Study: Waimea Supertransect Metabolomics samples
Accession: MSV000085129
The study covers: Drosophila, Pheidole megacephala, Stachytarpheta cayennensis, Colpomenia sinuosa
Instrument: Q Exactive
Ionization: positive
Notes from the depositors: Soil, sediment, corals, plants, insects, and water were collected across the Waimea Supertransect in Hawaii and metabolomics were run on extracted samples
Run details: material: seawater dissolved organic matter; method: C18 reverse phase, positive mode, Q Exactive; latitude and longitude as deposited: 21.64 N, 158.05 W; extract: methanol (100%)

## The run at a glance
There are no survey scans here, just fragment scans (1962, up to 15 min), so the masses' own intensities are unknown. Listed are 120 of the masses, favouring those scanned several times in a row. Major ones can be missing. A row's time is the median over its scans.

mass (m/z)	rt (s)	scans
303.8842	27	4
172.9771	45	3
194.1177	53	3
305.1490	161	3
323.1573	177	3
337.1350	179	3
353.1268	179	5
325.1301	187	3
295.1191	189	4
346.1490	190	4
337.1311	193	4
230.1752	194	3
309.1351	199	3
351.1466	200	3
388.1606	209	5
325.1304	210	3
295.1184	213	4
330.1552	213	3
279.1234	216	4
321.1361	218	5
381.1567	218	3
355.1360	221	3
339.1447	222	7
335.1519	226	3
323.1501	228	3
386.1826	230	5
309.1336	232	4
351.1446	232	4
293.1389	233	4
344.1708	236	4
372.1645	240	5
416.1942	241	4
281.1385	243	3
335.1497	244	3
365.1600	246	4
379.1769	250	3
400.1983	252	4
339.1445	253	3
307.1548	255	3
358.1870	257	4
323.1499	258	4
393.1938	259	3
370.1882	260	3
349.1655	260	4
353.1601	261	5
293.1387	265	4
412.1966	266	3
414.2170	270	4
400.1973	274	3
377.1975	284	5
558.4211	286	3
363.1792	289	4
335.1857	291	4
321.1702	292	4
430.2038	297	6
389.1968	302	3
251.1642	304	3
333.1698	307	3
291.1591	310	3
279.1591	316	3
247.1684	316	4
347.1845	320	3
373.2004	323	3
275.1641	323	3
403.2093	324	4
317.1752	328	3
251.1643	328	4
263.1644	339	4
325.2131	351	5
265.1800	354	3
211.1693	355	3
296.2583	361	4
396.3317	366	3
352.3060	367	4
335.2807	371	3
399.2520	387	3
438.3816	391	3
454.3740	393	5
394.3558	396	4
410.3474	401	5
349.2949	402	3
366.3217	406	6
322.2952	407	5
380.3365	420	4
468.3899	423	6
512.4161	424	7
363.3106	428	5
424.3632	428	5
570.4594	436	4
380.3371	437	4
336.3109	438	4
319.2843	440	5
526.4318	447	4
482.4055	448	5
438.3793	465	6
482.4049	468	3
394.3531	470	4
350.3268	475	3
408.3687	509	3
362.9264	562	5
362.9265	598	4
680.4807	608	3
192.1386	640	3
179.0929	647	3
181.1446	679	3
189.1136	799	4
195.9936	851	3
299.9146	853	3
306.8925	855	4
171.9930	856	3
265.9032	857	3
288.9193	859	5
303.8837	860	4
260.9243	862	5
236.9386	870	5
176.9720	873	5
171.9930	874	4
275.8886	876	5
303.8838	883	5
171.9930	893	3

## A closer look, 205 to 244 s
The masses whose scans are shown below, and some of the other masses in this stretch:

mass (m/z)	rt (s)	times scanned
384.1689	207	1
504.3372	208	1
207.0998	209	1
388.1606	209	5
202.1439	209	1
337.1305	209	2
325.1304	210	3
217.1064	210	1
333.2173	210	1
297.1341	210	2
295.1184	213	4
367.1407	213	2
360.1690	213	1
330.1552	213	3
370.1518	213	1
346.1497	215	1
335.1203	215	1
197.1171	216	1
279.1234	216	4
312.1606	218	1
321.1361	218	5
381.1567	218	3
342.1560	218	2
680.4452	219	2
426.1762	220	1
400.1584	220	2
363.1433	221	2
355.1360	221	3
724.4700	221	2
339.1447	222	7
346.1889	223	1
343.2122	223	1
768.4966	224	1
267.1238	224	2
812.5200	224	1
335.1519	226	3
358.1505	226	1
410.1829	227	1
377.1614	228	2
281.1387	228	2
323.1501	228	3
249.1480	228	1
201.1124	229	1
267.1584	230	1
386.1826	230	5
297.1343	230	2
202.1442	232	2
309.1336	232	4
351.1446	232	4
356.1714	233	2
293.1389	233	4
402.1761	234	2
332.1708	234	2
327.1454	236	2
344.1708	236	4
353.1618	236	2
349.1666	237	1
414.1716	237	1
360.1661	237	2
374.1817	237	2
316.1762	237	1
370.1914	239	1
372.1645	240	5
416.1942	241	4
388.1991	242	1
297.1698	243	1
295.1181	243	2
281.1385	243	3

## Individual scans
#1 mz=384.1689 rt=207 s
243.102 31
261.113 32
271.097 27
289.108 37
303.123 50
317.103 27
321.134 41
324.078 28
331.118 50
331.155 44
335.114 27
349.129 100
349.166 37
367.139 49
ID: Not annotated.

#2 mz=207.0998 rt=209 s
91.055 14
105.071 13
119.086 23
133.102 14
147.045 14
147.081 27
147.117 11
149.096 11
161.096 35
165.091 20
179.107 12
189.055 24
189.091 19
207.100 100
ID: Ion C10H16NaO3+, likely [M+Na]+ of C10H16O3; structure open. Estimated probability 0.77.
Peak assignments: 207.100: precursor | 165.091: C10H13O2+ | 149.096: C10H13O+ | 147.081: C10H11O+ | 133.102: C10H13+ | 119.086: C9H11+ | 105.071: C8H9+ | 91.055: C7H7+

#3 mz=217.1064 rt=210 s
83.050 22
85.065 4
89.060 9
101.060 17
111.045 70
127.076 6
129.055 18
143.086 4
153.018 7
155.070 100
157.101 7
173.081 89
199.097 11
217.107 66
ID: [M+H]+ of C10H16O5; best candidate, uncertain: Lactone G (AA-DEG), O=C1CCCCC(=O)OCCOCCO1. Estimated probability 0.61.
Peak assignments: 217.107: precursor | 199.097: C10H15O4+ loss of H2O | 173.081: C8H13O4+ loss of C2H4O | 155.070: C8H11O3+ loss of C2H6O2 | 129.055: C6H9O3+ loss of C4H8O2 | 127.076: C7H11O2+ loss of C3H6O3 | 111.045: C6H7O2+ | 101.060: C5H9O2+ | 89.060: C4H9O2+ | 85.065: C5H9O+ | 83.050: C5H7O+
Structure candidates for C10H16O5 [M+H]+, most likely first: Lactone G (AA-DEG), O=C1CCCCC(=O)OCCOCCO1: 0.61 | none of these: 0.39

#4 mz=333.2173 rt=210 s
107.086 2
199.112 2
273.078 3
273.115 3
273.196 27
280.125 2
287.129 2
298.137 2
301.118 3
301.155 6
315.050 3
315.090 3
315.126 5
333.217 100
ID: Ion C19H29N2O3+, likely [M+H]+ of C19H28N2O3; structure open. Estimated probability 0.83.
Peak assignments: 333.217: precursor | 273.196: C17H25N2O+ loss of C2H4O2 | 199.112: C14H15O+ | 107.086: C8H11+
Structure candidates for C19H28N2O3 [M+H]+, most likely first: CC(=O)OC1CCC2C3CCC4C(C)=NNC(=O)C4C3CCC12C: 0.32 | none of these: 0.68

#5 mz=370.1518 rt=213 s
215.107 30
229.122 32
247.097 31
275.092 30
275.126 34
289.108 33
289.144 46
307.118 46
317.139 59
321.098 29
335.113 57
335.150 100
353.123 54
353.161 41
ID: Ion C17H24NO8+, likely [M+NH4]+ of C17H20O8; structure open. Estimated probability 0.85.
Peak assignments: 353.123: C17H21O8+ loss of NH3 | 335.113: C17H19O7+ loss of H2O + NH3 | 321.098: C16H17O7+ | 307.118: C16H19O6+ loss of CH5NO2 | 289.108: C16H17O5+ | 275.092: C15H15O5+ | 247.097: C14H15O4+ | 229.122: C15H17O2+ | 215.107: C14H15O2+

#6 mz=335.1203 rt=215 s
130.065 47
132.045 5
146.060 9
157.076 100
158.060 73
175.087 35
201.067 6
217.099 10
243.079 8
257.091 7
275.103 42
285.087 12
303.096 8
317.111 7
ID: Reads as calcium adduct ion (CaC8H24N4O6Na+). Estimated probability 0.54.

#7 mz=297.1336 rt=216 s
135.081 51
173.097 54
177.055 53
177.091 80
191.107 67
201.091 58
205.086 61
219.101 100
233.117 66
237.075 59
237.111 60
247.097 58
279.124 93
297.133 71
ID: Ion C15H21O6+, likely [M+H]+ of C15H20O6; structure open. Estimated probability 0.80.
Peak assignments: 297.133: precursor | 279.124: C15H19O5+ loss of H2O | 247.097: C14H15O4+ | 237.075: C12H13O5+ loss of C3H8O | 233.117: C14H17O3+ loss of CH2O2 + H2O | 205.086: C12H13O3+ loss of C3H8O3 | 201.091: C13H13O2+ | 191.107: C12H15O2+ | 177.091: C11H13O2+ | 177.055: C10H9O3+ | 173.097: C12H13O+ | 135.081: C9H11O+

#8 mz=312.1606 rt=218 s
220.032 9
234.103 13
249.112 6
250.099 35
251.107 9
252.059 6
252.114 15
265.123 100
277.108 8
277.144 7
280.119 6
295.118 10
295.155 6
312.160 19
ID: Formula candidates: C19H22NO3+, score 0.44.

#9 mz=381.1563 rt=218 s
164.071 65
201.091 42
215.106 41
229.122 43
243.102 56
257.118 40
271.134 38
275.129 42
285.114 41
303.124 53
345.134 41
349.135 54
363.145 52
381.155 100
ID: Ion C19H25O8+, likely [M+H]+ of C19H24O8; structure open. A better scan would help confirm this. Estimated probability 0.82.
Peak assignments: 381.155: precursor | 363.145: C19H23O7+ loss of H2O | 345.134: C19H21O6+ loss of 2 H2O | 303.124: C17H19O5+ loss of C2H6O3 | 285.114: C17H17O4+ | 275.129: C16H19O4+ | 271.134: C17H19O3+ | 257.118: C16H17O3+ | 243.102: C15H15O3+ | 229.122: C15H17O2+ | 215.106: C14H15O2+ | 201.091: C13H13O2+

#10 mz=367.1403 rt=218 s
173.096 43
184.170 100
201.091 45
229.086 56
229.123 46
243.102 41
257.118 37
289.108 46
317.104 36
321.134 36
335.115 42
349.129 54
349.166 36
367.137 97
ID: Mass differences fit CH4O to 335.115.

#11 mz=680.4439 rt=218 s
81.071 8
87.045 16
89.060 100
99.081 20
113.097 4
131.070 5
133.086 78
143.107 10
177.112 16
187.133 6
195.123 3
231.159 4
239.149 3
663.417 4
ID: [M+NH4]+ of C30H62O15; a weak lead is OCCOCCOCCOCCOCCOCCOCCCCOCCOCCOCCOCCOCCOCCOCCO or something close to it. Estimated probability 0.52.
Peak assignments: 663.417: C30H63O15+ loss of NH3 | 231.159: C12H23O4+ | 187.133: C10H19O3+ | 177.112: C8H17O4+ | 143.107: C8H15O2+ | 133.086: C6H13O3+ | 131.070: C6H11O3+ | 99.081: C6H11O+ | 89.060: C4H9O2+ | 87.045: C4H7O2+ | 81.071: C6H9+

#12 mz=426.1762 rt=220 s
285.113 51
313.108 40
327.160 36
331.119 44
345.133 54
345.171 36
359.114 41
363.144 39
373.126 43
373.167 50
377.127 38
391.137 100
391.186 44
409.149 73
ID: Ion C20H28NO9+, likely [M+NH4]+ of C20H24O9; structure open. Estimated probability 0.93.
Peak assignments: 363.144: C19H23O7+ loss of CH5NO2 | 359.114: C19H19O7+ | 345.133: C19H21O6+ | 331.119: C18H19O6+ | 313.108: C18H17O5+ | 285.113: C17H17O4+

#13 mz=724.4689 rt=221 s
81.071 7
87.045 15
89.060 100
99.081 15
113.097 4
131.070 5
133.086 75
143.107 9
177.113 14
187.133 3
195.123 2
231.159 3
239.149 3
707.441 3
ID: Ion formula probably C32H70NO16+. Estimated probability 0.59.
Peak assignments: 177.113: C8H17O4+ | 143.107: C8H15O2+ | 133.086: C6H13O3+ | 131.070: C6H11O3+ | 113.097: C7H13O+ | 99.081: C6H11O+ | 89.060: C4H9O2+ | 87.045: C4H7O2+ | 81.071: C6H9+
Structure candidates for C32H66O16 [M+NH4]+, most likely first: OCCOCCOCCOCCOCCOCCOCCOCCCCOCCOCCOCCOCCOCCOCCOCCO (in silico): 0.11 | CCOCCOCCOCCOCCOCCOCCOCCOCCOCCOCCOCCOCCOCCOCCOCCO: 0.04 | none of these: 0.85

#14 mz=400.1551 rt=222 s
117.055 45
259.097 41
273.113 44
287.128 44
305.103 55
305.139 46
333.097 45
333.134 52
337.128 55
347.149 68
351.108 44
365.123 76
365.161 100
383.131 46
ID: Reads as metal adduct ion. Estimated probability 0.61.

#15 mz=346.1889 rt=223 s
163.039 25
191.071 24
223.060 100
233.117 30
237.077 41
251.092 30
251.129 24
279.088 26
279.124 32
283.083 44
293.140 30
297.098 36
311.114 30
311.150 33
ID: Reads as calcium adduct ion (CaC13H33NO5Na+). Estimated probability 0.60.

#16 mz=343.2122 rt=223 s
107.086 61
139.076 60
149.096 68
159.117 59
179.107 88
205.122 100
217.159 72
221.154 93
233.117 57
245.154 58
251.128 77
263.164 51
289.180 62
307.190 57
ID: Ion C18H31O6+, likely [M+H]+ of C18H30O6; structure open. Estimated probability 0.91.
Peak assignments: 307.190: C18H27O4+ loss of 2 H2O | 289.180: C18H25O3+ loss of 3 H2O | 263.164: C16H23O3+ | 245.154: C16H21O2+ | 221.154: C14H21O2+ | 217.159: C15H21O+ | 179.107: C11H15O2+ | 159.117: C12H15+ | 149.096: C10H13O+ | 139.076: C8H11O2+ | 107.086: C8H11+

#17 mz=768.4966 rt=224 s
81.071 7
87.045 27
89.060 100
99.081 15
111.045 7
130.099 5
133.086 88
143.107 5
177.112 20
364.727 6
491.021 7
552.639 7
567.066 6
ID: Ion C34H74NO17+, likely [M+NH4]+ of C34H70O17; structure open. Estimated probability 0.90. Class: Organooxygen compounds.
Peak assignments: 177.112: C8H17O4+ | 143.107: C8H15O2+ | 133.086: C6H13O3+ | 111.045: C6H7O2+ | 99.081: C6H11O+ | 89.060: C4H9O2+ | 87.045: C4H7O2+ | 81.071: C6H9+
Structure candidates for C34H70O17 [M+NH4]+, most likely first: CCC(CO)(COCCOCCOCCOCCOCCOCCOCCO)COCCOCCOCCOCCOCCOCCOCCO (in silico): 0.07 | CCC(COCCOCCOCCOCCO)(COCCOCCOCCOCCOCCO)COCCOCCOCCOCCOCCO (in silico): 0.04 | none of these: 0.89

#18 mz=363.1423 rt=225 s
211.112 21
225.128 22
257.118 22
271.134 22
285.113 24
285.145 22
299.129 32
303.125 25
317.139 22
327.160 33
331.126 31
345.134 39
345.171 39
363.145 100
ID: Ion C19H23O7+, likely [M+H]+ of C19H22O7; structure open. A better scan would help confirm this. Estimated probability 0.76.
Peak assignments: 363.145: precursor | 345.134: C19H21O6+ loss of H2O | 317.139: C18H21O5+ loss of CH2O2 | 303.125: C17H19O5+ loss of C2H4O2 | 299.129: C18H19O4+ loss of CH2O2 + H2O | 285.113: C17H17O4+ loss of C2H6O3 | 271.134: C17H19O3+ loss of C2H4O4 | 257.118: C16H17O3+ | 225.128: C16H17O+ | 211.112: C15H15O+

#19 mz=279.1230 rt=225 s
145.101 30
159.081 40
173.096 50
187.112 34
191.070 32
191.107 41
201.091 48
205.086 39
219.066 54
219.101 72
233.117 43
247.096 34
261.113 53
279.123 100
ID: The ion is C15H19O5+. Estimated probability 1.00.
Peak assignments: 279.123: precursor | 261.113: C15H17O4+ loss of H2O | 233.117: C14H17O3+ loss of CH2O2 | 219.066: C12H11O4+ loss of C3H8O | 205.086: C12H13O3+ loss of C3H6O2 | 201.091: C13H13O2+ loss of C2H6O3 | 191.107: C12H15O2+ loss of C3H4O3 | 191.070: C11H11O3+ loss of C4H8O2 | 187.112: C13H15O+ loss of C2H4O4 | 173.096: C12H13O+ | 159.081: C11H11O+ | 145.101: C11H13+

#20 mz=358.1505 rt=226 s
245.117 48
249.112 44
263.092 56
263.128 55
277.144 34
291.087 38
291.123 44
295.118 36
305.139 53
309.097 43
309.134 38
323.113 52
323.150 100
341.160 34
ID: Ion C16H24NO8+, likely [M+NH4]+ of C16H20O8; structure open. Estimated probability 0.95.
Peak assignments: 323.113: C16H19O7+ loss of H2O + NH3 | 309.097: C15H17O7+ | 295.118: C15H19O6+ loss of CH5NO2 | 291.087: C15H15O6+ | 263.128: C15H19O4+ loss of CH5NO4 | 263.092: C14H15O5+ | 249.112: C14H17O4+ | 245.117: C15H17O3+

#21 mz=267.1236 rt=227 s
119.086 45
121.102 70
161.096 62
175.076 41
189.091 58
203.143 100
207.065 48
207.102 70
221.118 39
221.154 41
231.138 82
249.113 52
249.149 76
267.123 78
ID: Ion formula probably C14H19O5+. Estimated probability 0.79.
Peak assignments: 267.123: precursor | 249.113: C14H17O4+ loss of H2O | 221.118: C13H17O3+ loss of CH2O2 | 207.102: C12H15O3+ loss of C2H4O2 | 189.091: C12H13O2+ loss of C2H6O3 | 175.076: C11H11O2+ loss of C3H8O3 | 161.096: C11H13O+ | 121.102: C9H13+ | 119.086: C9H11+

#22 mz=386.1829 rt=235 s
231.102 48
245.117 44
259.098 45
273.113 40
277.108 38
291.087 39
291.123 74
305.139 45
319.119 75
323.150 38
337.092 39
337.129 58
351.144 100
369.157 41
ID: Ion C18H28NO8+, likely [M+NH4]+ of C18H24O8; structure open. Estimated probability 0.96.
Peak assignments: 369.157: C18H25O8+ loss of NH3 | 351.144: C18H23O7+ loss of H2O + NH3 | 337.129: C17H21O7+ | 323.150: C17H23O6+ loss of CH5NO2 | 319.119: C17H19O6+ | 305.139: C17H21O5+ | 291.123: C16H19O5+ | 291.087: C15H15O6+ | 277.108: C15H17O5+ | 273.113: C16H17O4+ | 259.098: C15H15O4+ | 245.117: C15H17O3+

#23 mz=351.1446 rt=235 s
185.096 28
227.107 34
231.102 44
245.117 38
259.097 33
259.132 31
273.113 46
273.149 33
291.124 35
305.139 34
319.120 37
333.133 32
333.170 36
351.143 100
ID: Elutes with scan 22, and together they fit one molecule, C18H24O8, as [M+NH4]+ there and [M+H-H2O]+ here. The ion is then C18H23O7+.
Peak assignments: 351.143: precursor | 333.133: C18H21O6+ loss of H2O | 319.120: C17H19O6+ loss of CH4O | 305.139: C17H21O5+ loss of CH2O2 | 291.124: C16H19O5+ loss of C2H4O2 | 273.149: C17H21O3+ loss of CH2O4 | 273.113: C16H17O4+ loss of C2H6O3 | 259.097: C15H15O4+ loss of C3H8O3 | 245.117: C15H17O3+ | 231.102: C14H15O3+ | 227.107: C15H15O2+ | 185.096: C13H13O+

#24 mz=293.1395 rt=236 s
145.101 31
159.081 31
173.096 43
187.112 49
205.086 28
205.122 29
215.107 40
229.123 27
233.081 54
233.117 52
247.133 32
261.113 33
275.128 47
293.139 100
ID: The ion is C16H21O5+. Estimated probability 1.00.
Peak assignments: 293.139: precursor | 275.128: C16H19O4+ loss of H2O | 261.113: C15H17O4+ loss of CH4O | 247.133: C15H19O3+ loss of CH2O2 | 233.117: C14H17O3+ loss of C2H4O2 | 233.081: C13H13O4+ loss of C3H8O | 229.123: C15H17O2+ loss of CH2O2 + H2O | 215.107: C14H15O2+ loss of C2H6O3 | 205.122: C13H17O2+ loss of C3H4O3 | 205.086: C12H13O3+ loss of C4H8O2 | 187.112: C13H15O+ | 173.096: C12H13O+ | 159.081: C11H11O+ | 145.101: C11H13+

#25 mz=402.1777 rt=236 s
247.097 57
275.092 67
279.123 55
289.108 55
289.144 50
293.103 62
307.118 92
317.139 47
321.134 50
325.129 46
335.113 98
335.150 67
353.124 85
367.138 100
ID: Ion C18H28NO9+, likely [M+NH4]+ of C18H24O9; structure open. Estimated probability 0.93.
Peak assignments: 367.138: C18H23O8+ loss of H2O + NH3 | 353.124: C17H21O8+ | 335.113: C17H19O7+ | 325.129: C16H21O7+ loss of C2H7NO2 | 321.134: C17H21O6+ | 307.118: C16H19O6+ | 293.103: C15H17O6+ | 289.144: C17H21O4+ | 289.108: C16H17O5+ | 279.123: C15H19O5+ | 275.092: C15H15O5+

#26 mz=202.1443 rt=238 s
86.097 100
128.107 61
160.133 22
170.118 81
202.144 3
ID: Ion C10H20NO3+, likely [M+H]+ of C10H19NO3; structure open. Estimated probability 0.99.
Peak assignments: 202.144: precursor | 170.118: C9H16NO2+ loss of CH4O | 160.133: C8H18NO2+ loss of C2H2O | 128.107: C7H14NO+ loss of C3H6O2 | 86.097: C5H12N+

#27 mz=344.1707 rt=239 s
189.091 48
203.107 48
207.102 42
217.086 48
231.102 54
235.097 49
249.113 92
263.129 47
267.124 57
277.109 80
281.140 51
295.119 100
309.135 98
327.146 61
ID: Ion C16H26NO7+, likely [M+NH4]+ of C16H22O7; structure open. Estimated probability 0.94.
Peak assignments: 327.146: C16H23O7+ loss of NH3 | 309.135: C16H21O6+ loss of H2O + NH3 | 295.119: C15H19O6+ | 281.140: C15H21O5+ loss of CH5NO2 | 277.109: C15H17O5+ | 267.124: C14H19O5+ loss of C2H7NO2 | 263.129: C15H19O4+ | 249.113: C14H17O4+ | 235.097: C13H15O4+ | 231.102: C14H15O3+ | 217.086: C13H13O3+ | 207.102: C12H15O3+ | 203.107: C13H15O2+ | 189.091: C12H13O2+

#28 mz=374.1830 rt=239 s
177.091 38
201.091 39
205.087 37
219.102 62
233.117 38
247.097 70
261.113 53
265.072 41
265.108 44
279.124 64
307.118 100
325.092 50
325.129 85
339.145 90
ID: Ion C17H28NO8+, likely [M+NH4]+ of C17H24O8; structure open. Estimated probability 0.97.
Peak assignments: 339.145: C17H23O7+ loss of H2O + NH3 | 325.129: C16H21O7+ | 307.118: C16H19O6+ | 279.124: C15H19O5+ | 265.108: C14H17O5+ | 261.113: C15H17O4+ | 247.097: C14H15O4+ | 233.117: C14H17O3+ | 205.087: C12H13O3+ | 201.091: C13H13O2+ | 177.091: C11H13O2+

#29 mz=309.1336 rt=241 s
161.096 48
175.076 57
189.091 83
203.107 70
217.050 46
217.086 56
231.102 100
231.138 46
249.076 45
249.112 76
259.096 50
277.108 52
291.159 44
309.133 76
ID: Appears at about the same time as scan 27, and the two masses fit one molecule, C16H22O7, as [M+NH4]+ there and [M+H-H2O]+ here. That would make the ion C16H21O6+.
Peak assignments: 309.133: precursor | 277.108: C15H17O5+ loss of CH4O | 259.096: C15H15O4+ | 249.112: C14H17O4+ loss of C2H4O2 | 249.076: C13H13O5+ loss of C3H8O | 231.138: C15H19O2+ loss of CH2O4 | 231.102: C14H15O3+ loss of C2H6O3 | 217.086: C13H13O3+ loss of C3H8O3 | 203.107: C13H15O2+ | 189.091: C12H13O2+ | 175.076: C11H11O2+ | 161.096: C11H13O+

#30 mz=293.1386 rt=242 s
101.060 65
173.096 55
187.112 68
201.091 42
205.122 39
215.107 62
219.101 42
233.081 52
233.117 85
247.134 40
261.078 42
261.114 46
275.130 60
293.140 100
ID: The ion is C16H21O5+. Estimated probability 0.99.
Peak assignments: 293.140: precursor | 275.130: C16H19O4+ loss of H2O | 261.114: C15H17O4+ loss of CH4O | 247.134: C15H19O3+ loss of CH2O2 | 233.117: C14H17O3+ loss of C2H4O2 | 233.081: C13H13O4+ loss of C3H8O | 219.101: C13H15O3+ loss of C3H6O2 | 215.107: C14H15O2+ loss of C2H6O3 | 205.122: C13H17O2+ loss of C3H4O3 | 201.091: C13H13O2+ loss of C3H8O3 | 187.112: C13H15O+ | 173.096: C12H13O+ | 101.060: C5H9O2+

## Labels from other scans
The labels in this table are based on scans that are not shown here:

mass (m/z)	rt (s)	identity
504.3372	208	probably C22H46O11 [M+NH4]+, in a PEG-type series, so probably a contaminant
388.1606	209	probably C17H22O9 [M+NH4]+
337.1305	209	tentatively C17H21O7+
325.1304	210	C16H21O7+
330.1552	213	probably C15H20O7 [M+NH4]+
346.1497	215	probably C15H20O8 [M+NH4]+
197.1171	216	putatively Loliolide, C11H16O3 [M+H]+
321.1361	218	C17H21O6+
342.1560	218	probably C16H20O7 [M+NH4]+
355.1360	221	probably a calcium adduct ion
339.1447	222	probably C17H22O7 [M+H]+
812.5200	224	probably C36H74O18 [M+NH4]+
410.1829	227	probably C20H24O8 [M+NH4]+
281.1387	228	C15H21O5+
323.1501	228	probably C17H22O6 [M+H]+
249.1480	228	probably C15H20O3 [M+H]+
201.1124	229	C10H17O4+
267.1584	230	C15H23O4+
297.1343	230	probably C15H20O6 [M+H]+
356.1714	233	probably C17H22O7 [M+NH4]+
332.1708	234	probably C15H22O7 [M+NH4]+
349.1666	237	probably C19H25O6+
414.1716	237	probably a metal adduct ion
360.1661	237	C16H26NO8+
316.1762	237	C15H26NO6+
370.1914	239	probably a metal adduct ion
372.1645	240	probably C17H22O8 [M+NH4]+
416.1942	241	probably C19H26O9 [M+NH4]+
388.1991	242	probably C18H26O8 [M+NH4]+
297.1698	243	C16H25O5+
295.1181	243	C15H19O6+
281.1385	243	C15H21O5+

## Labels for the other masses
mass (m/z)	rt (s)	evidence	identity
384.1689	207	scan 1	unlabelled
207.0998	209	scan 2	probably C10H16O3 [M+Na]+
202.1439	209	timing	probably [M+NH4]+ of the molecule that gives 207.0998 (C10H16O3)
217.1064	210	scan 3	tentatively Lactone G (AA-DEG), C10H16O5 [M+H]+, usually a lab contaminant
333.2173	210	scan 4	probably C19H28N2O3 [M+H]+
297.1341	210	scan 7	probably C15H20O6 [M+H]+
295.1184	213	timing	probably [M+H-H2O]+ of the molecule that gives 330.1552 (C15H20O7)
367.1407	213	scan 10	unlabelled
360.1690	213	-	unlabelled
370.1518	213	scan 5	probably C17H20O8 [M+NH4]+
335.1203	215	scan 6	probably a calcium adduct ion
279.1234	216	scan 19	C15H19O5+
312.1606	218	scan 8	unlabelled
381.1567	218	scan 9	probably C19H24O8 [M+H]+
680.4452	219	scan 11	tentatively OCCOCCOCCOCCOCCOCCOCCCCOCCOCCOCCOCCOCCOCCOCCO or an isomer, C30H62O15 [M+NH4]+, usually a lab contaminant
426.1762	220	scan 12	probably C20H24O9 [M+NH4]+
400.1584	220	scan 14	probably a metal adduct ion
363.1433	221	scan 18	probably C19H22O7 [M+H]+
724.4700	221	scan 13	tentatively C32H70NO16+
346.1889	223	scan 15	probably a calcium adduct ion
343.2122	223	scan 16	probably C18H30O6 [M+H]+
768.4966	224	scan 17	probably C34H70O17 [M+NH4]+
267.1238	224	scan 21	tentatively C14H19O5+
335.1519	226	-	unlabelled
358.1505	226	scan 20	probably C16H20O8 [M+NH4]+
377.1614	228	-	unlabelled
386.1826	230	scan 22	probably C18H24O8 [M+NH4]+
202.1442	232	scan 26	probably C10H19NO3 [M+H]+
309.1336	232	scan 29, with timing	probably [M+H-H2O]+ of the molecule that gives 344.1708 (C16H22O7)
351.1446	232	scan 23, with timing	probably [M+H-H2O]+ of the molecule that gives 386.1826 (C18H24O8)
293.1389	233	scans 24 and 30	C16H21O5+
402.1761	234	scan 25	probably C18H24O9 [M+NH4]+
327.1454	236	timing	probably [M+H]+ of the molecule that gives 344.1708 (C16H22O7)
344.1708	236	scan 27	probably C16H22O7 [M+NH4]+
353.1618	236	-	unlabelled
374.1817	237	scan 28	probably C17H24O8 [M+NH4]+

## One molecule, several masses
- At 209 s, 2 masses probably come from one molecule, C10H16O3: 207.0998 [M+Na]+ and 202.1439 [M+NH4]+.
- At 213 s, 2 masses probably come from one molecule, C15H20O7: 330.1552 [M+NH4]+ and 295.1184 [M+H-H2O]+.
- At 230 s, 2 masses probably come from one molecule, C18H24O8: 386.1826 [M+NH4]+ and 351.1446 [M+H-H2O]+.
- At 236 s, 3 masses probably come from one molecule, C16H22O7: 344.1708 [M+NH4]+, 327.1454 [M+H]+ and 309.1336 [M+H-H2O]+.